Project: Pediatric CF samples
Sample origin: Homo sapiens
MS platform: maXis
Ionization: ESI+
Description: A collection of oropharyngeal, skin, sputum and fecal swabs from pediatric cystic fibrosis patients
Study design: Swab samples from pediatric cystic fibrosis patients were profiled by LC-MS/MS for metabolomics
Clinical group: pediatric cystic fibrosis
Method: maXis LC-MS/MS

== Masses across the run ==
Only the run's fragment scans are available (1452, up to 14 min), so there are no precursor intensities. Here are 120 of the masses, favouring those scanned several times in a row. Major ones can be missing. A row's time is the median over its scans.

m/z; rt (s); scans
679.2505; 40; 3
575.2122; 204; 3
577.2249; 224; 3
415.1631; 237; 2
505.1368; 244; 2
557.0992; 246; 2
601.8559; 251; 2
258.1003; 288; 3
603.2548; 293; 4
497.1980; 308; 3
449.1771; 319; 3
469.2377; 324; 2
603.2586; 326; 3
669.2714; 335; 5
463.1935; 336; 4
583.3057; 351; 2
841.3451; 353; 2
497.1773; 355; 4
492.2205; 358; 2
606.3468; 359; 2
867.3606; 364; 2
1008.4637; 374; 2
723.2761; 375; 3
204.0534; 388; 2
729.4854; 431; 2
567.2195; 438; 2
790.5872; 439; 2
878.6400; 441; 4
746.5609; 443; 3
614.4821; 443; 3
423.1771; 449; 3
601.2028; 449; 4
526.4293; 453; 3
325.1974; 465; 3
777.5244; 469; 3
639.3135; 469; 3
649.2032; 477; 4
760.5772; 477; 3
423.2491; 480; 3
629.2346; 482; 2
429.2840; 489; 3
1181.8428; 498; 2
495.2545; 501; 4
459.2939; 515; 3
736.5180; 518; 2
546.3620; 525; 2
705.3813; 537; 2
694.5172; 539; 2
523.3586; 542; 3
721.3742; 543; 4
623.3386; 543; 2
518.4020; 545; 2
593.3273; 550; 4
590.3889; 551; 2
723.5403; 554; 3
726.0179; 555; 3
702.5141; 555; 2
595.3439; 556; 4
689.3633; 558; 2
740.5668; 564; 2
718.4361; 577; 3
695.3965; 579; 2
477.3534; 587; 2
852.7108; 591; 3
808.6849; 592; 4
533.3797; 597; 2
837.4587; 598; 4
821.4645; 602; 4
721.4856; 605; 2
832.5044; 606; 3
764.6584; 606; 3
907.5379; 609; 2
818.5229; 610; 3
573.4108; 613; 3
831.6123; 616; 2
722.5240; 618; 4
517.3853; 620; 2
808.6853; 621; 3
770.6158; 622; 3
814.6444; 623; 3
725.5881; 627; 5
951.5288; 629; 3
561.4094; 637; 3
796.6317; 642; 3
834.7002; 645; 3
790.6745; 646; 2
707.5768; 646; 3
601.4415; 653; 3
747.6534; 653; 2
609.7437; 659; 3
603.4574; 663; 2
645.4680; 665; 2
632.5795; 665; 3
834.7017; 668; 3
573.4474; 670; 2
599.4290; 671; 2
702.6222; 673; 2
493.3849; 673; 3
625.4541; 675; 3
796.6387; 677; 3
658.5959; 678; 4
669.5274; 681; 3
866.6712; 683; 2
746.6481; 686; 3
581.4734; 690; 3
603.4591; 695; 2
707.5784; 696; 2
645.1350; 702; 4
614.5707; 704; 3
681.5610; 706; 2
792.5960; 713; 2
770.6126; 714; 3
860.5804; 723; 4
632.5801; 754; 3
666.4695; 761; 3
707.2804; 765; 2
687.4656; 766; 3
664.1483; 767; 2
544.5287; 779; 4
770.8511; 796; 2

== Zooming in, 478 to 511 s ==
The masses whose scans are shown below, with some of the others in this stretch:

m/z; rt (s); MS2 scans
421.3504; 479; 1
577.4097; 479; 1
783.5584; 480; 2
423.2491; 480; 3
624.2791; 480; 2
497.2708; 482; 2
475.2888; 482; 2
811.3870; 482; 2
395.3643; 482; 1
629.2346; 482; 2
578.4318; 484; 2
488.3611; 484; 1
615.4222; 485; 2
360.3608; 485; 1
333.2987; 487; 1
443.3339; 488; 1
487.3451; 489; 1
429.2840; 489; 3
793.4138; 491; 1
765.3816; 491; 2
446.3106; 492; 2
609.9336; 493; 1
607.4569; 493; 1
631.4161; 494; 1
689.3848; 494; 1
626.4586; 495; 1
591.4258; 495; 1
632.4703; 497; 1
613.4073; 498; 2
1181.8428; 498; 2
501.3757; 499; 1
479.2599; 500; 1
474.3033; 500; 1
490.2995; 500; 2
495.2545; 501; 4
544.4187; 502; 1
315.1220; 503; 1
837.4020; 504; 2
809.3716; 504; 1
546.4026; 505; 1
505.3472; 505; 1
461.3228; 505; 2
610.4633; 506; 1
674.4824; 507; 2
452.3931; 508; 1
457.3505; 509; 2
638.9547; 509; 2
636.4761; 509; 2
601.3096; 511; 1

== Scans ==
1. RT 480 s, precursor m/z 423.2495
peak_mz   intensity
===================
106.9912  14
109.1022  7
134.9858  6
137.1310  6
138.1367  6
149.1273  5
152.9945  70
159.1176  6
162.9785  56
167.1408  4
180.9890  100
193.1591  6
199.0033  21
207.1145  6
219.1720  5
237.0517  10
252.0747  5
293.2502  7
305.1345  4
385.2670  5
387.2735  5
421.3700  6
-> Tentatively dibutyl 2-dibutoxyphosphorylbutanedioate, CCCCOC(=O)CC(C(=O)OCCCC)P(=O)(OCCCC)OCCCC (C20H39O7P, [M+H]+).
Assigned peaks: 152.9945 C3H6O5P+; 162.9785 C4H4O5P+; 180.9890 C4H6O6P+; 193.1591 C13H21O+; 207.1145 C9H20O3P+; 237.0517 C8H14O6P+ (C12H26O lost)
Ranked candidates for C20H39O7P [M+H]+: dibutyl 2-dibutoxyphosphorylbutanedioate, CCCCOC(=O)CC(C(=O)OCCCC)P(=O)(OCCCC)OCCCC 56%; not listed 44%

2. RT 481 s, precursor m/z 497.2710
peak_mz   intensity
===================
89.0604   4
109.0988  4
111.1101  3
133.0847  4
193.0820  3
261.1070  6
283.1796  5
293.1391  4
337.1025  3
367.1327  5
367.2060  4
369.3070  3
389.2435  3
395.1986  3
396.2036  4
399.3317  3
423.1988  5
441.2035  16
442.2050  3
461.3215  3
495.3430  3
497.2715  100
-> The ion is C24H42NaO9+. Another ion of the same compound would help confirm this.

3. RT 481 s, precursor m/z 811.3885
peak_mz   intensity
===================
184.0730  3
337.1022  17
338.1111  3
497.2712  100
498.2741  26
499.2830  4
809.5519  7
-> Likely formula C42H60O14 ([M+Na]+, ion C42H60NaO14+).
Assigned peaks: 337.1022 C18H18NaO5+

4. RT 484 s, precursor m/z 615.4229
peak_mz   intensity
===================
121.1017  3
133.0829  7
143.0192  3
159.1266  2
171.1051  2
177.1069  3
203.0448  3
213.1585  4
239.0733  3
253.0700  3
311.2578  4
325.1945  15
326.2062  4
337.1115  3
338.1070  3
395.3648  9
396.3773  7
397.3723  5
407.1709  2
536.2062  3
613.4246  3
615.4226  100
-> Best ion formula, uncertain: C35H60NaO7+. Another ion of the same compound would help confirm this.

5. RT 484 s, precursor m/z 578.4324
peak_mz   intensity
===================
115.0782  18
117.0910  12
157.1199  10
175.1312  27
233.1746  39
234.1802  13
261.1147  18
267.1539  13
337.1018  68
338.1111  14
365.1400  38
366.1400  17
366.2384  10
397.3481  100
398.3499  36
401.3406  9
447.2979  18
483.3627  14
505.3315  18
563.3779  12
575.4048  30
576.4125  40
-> Fragments with one fitting formula: 117.0910 C6H13O2+.

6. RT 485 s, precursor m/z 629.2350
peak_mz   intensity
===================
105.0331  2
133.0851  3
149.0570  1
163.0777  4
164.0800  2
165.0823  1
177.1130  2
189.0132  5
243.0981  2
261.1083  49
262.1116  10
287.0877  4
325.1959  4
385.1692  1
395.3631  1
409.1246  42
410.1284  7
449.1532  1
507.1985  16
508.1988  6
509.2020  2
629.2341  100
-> Best ion formula, uncertain: C34H38NaO10+.
Assigned peaks: 105.0331 C7H5O+; 243.0981 C13H16NaO3+; 261.1083 C13H18NaO4+; 287.0877 C14H16NaO5+; 409.1246 C21H22NaO7+; 629.2341 C34H38NaO10+ (precursor)

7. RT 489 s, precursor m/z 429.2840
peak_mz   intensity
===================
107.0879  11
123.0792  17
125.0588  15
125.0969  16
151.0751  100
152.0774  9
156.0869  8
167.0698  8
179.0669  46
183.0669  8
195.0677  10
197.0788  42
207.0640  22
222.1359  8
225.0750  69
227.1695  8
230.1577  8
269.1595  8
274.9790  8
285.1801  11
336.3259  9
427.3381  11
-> Likely formula C23H40O7 ([M+H]+, ion C23H41O7+). This scan alone may not settle the call.
Assigned peaks: 123.0792 C8H11O+; 125.0588 C7H9O2+; 151.0751 C9H11O2+; 167.0698 C9H11O3+; 207.0640 C11H11O4+; 225.0750 C11H13O5+; 269.1595 C11H25O7+ (C12H16 lost)

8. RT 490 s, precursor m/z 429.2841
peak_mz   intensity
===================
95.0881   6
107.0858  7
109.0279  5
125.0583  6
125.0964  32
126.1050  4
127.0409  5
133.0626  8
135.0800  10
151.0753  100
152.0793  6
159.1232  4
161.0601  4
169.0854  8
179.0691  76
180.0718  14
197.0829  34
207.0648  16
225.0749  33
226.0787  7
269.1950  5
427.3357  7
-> Likely formula C23H40O7 ([M+H]+, ion C23H41O7+).
Assigned peaks: 107.0858 C8H11+; 109.0279 C6H5O2+; 125.0964 C8H13O+; 135.0800 C9H11O+; 151.0753 C9H11O2+; 169.0854 C9H13O3+; 179.0691 C10H11O3+; 207.0648 C11H11O4+; 225.0749 C11H13O5+

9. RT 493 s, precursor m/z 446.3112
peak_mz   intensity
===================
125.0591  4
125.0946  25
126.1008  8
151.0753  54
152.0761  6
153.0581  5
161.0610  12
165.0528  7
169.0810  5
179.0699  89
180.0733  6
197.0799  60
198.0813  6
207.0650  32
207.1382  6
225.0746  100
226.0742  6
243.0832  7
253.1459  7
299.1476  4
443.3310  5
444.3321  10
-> Elutes with scan 7, and together they fit one molecule, C23H40O7, as [M+H]+ there and [M+NH4]+ here. So this ion is probably C23H44NO7+.
Assigned peaks: 125.0591 C7H9O2+; 151.0753 C9H11O2+; 179.0699 C10H11O3+; 197.0799 C10H13O4+; 207.0650 C11H11O4+; 207.1382 C13H19O2+; 225.0746 C11H13O5+

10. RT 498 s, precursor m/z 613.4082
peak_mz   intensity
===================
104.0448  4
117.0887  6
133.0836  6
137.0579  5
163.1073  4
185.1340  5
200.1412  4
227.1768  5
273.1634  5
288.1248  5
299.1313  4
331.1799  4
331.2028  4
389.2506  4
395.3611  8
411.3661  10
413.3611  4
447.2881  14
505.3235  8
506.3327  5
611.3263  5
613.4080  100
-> Best ion formula, uncertain: C35H58NaO7+. This scan alone may not settle the call.

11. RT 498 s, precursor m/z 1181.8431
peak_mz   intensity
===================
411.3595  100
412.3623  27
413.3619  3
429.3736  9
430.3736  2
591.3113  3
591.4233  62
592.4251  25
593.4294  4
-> The ion is C70H117O14+. Much of the strong signal is not assigned to this ion.

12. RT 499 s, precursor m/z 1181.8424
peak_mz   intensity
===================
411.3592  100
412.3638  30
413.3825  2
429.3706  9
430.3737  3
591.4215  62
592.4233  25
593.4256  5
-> The ion is C70H117O14+. Much of the strong signal is not assigned to this ion.

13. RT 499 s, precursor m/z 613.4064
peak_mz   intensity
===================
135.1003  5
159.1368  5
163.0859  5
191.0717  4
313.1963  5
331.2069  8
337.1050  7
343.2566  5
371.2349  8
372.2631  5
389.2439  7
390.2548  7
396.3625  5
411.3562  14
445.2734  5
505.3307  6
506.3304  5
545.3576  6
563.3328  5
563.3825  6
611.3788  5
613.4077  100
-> Best ion formula, uncertain: C35H58NaO7+. This scan alone may not settle the call.

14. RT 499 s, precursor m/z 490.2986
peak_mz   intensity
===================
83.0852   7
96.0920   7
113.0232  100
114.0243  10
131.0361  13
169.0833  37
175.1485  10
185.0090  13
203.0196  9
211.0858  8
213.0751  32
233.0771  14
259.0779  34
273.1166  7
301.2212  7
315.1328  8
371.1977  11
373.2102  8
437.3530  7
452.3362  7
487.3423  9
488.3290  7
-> Fragments with one fitting formula: 113.0232 C5H5O3+, 83.0852 C6H11+.

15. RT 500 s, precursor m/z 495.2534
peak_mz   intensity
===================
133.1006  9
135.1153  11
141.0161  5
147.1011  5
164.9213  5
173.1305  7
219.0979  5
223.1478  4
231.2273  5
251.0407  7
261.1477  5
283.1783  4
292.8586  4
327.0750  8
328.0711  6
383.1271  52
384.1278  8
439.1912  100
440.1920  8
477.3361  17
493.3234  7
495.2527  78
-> Best ion formula, uncertain: C34H31N4+.
Assigned peaks: 133.1006 C10H13+; 223.1478 C17H19+; 383.1271 C26H15N4+ (C8H16 lost); 439.1912 C30H23N4+ (C4H8 lost); 495.2527 C34H31N4+ (precursor)

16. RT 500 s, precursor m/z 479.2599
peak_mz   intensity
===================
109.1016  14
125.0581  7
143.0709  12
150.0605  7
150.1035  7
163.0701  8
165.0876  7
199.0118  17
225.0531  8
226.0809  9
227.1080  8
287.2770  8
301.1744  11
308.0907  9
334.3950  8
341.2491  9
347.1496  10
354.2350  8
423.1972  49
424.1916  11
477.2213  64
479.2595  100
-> The ion is C24H40NaO8+. Another ion of the same compound would help confirm this.

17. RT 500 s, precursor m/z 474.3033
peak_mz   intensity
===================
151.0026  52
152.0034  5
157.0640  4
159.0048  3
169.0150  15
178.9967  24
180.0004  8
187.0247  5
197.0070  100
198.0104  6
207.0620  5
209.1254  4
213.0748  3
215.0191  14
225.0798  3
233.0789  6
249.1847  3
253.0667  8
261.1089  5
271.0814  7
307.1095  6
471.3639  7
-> Likely formula C24H40O8 ([M+NH4]+, ion C24H44NO8+). Class: Carboxylic acids and derivatives.
Assigned peaks: 157.0640 C11H9O+; 197.0070 C8H5O6+; 215.0191 C8H7O7+
Ranked candidates for C24H40O8 [M+NH4]+: CC(C)COC(=O)C1C(C(=O)OCC(C)C)C(C(=O)OCC(C)C)C1C(=O)OCC(C)C 17%; CCCCOC(=O)C1C(C(=O)OCCCC)C(C(=O)OCCCC)C1C(=O)OCCCC (in silico) 6%; not listed 77%

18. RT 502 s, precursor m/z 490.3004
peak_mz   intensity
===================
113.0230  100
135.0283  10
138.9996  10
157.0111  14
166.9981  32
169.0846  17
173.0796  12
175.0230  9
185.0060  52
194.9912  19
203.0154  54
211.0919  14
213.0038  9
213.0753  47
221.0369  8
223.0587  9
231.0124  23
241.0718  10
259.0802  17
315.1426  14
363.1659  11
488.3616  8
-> Fragments with one fitting formula: 113.0230 C5H5O3+.

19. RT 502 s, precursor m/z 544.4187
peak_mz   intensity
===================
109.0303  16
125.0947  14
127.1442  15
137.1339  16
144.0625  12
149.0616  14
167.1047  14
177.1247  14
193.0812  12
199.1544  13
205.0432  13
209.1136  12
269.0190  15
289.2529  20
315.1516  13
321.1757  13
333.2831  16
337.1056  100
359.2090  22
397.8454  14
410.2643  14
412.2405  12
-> Best ion formula, uncertain: C30H58NO7+. This scan alone may not settle the call. Much of the strong signal is not assigned to this ion.

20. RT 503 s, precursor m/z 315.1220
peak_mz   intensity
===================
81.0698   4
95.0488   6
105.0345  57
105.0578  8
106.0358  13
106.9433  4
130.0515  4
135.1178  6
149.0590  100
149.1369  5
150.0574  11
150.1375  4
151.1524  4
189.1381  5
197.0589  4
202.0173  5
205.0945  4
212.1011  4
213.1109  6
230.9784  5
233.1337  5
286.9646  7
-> Tentatively Diethylene glycol dibenzoate, O=C(OCCOCCOC(=O)c1ccccc1)c1ccccc1 (C18H18O5, [M+H]+). Another ion of the same compound would help confirm this.
Assigned peaks: 81.0698 C6H9+; 95.0488 C6H7O+; 149.0590 C9H9O2+ (C9H10O3 lost); 197.0589 C13H9O2+ (C5H10O3 lost)

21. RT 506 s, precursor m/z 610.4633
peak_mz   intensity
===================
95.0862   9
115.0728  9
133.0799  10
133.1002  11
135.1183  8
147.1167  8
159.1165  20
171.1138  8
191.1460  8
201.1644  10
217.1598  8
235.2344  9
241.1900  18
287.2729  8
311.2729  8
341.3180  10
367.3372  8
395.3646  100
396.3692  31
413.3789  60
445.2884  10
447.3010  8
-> The ion is C35H64NO7+. This scan alone may not settle the call.

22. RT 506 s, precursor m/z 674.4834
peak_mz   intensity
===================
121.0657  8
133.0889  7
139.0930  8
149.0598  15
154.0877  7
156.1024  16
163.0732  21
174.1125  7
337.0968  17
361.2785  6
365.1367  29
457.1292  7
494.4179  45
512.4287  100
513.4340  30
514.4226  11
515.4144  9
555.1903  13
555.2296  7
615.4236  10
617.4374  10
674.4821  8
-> A weak lead: HexCer 30:2;O4, C36H67NO10, [M+H]+. This scan alone may not settle the call.
Assigned peaks: 149.0598 C9H9O2+; 156.1024 C8H14NO2+; 174.1125 C8H16NO3+; 494.4179 C30H56NO4+ (C6H12O6 lost); 512.4287 C30H58NO5+ (C6H10O5 lost); 514.4226 C33H56NO3+; 674.4821 C36H68NO10+ (precursor)

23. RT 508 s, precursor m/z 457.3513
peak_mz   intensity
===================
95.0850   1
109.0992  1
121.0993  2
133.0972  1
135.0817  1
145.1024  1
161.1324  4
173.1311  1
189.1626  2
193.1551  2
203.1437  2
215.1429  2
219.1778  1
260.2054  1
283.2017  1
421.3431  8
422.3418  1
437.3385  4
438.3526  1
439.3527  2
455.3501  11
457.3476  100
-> Fragments with one fitting formula: 173.1311 C13H17+, 161.1324 C12H17+, 95.0850 C7H11+.

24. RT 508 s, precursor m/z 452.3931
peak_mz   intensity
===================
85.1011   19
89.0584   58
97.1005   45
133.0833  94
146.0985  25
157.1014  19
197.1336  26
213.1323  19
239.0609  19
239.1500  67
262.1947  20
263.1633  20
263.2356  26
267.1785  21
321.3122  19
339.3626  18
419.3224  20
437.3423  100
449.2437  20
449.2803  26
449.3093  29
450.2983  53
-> Best ion formula, uncertain: C24H54NO6+. Much of the strong signal is not assigned to this ion.

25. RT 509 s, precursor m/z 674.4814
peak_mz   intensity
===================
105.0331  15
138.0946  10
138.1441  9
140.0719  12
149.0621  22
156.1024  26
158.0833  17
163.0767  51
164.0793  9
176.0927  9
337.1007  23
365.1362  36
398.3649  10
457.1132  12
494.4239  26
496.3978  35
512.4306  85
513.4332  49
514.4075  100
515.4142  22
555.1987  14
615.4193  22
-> A weak lead: HexCer 30:2;O4, C36H67NO10, [M+H]+.

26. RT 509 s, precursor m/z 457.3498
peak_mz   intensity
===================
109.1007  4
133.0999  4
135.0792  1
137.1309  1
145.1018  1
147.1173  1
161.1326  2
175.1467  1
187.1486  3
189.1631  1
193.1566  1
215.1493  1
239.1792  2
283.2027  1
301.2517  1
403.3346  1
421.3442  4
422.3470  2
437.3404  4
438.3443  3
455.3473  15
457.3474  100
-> Fragments with one fitting formula: 161.1326 C12H17+, 109.1007 C8H13+.

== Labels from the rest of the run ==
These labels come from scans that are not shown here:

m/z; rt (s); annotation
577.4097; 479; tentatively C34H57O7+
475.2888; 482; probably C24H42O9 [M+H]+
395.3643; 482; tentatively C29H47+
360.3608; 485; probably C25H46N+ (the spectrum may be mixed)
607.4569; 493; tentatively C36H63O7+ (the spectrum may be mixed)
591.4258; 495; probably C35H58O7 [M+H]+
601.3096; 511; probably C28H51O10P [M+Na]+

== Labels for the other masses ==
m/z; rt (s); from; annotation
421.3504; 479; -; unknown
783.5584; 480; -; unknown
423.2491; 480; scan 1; tentatively dibutyl 2-dibutoxyphosphorylbutanedioate, C20H39O7P [M+H]+, usually a lab contaminant
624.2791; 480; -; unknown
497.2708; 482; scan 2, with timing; probably [M+Na]+ of the molecule that gives 475.2888 (C24H42O9)
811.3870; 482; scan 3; probably C42H60O14 [M+Na]+
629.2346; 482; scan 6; tentatively C34H38NaO10+
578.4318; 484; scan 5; unknown
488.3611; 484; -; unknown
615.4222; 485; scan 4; tentatively C35H60NaO7+
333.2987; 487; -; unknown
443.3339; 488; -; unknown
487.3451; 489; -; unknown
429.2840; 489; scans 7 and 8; probably C23H40O7 [M+H]+
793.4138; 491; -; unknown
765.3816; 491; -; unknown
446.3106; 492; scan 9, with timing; probably [M+NH4]+ of the molecule that gives 429.2840 (C23H40O7)
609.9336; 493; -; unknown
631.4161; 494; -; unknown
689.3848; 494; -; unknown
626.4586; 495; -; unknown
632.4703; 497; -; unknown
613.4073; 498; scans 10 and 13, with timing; probably [M+Na]+ of the molecule that gives 591.4258 (C35H58O7)
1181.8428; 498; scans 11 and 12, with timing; probably [2M+H]+ of the molecule that gives 591.4258 (C35H58O7)
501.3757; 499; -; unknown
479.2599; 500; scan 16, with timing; probably [M+Na]+ of the molecule that gives 474.3033 (C24H40O8)
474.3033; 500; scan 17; probably C24H40O8 [M+NH4]+
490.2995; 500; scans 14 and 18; unknown
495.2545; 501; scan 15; tentatively C34H31N4+
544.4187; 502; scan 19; tentatively C30H58NO7+ (the spectrum may be mixed)
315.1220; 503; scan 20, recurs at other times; tentatively Diethylene glycol dibenzoate, C18H18O5 [M+H]+, usually a lab contaminant (perhaps background, or a peak's tail)
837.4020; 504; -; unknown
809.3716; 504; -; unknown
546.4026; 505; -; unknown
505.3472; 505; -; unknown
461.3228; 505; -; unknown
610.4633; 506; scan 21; probably C35H64NO7+
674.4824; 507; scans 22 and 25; tentatively HexCer 30:2;O4, C36H67NO10 [M+H]+
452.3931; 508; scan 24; tentatively C24H54NO6+ (the spectrum may be mixed)
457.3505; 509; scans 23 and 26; unknown
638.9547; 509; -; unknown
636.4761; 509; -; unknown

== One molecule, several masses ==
- At 482 s, 2 masses probably come from one molecule, C24H42O9: 475.2888 [M+H]+ and 497.2708 [M+Na]+.
- At 489 s, 2 masses probably come from one molecule, C23H40O7: 429.2840 [M+H]+ and 446.3106 [M+NH4]+.
- At 495 s, 3 masses probably come from one molecule, C35H58O7: 591.4258 [M+H]+, 613.4073 [M+Na]+ and 1181.8428 [2M+H]+.
- At 500 s, 2 masses probably come from one molecule, C24H40O8: 474.3033 [M+NH4]+ and 479.2599 [M+Na]+.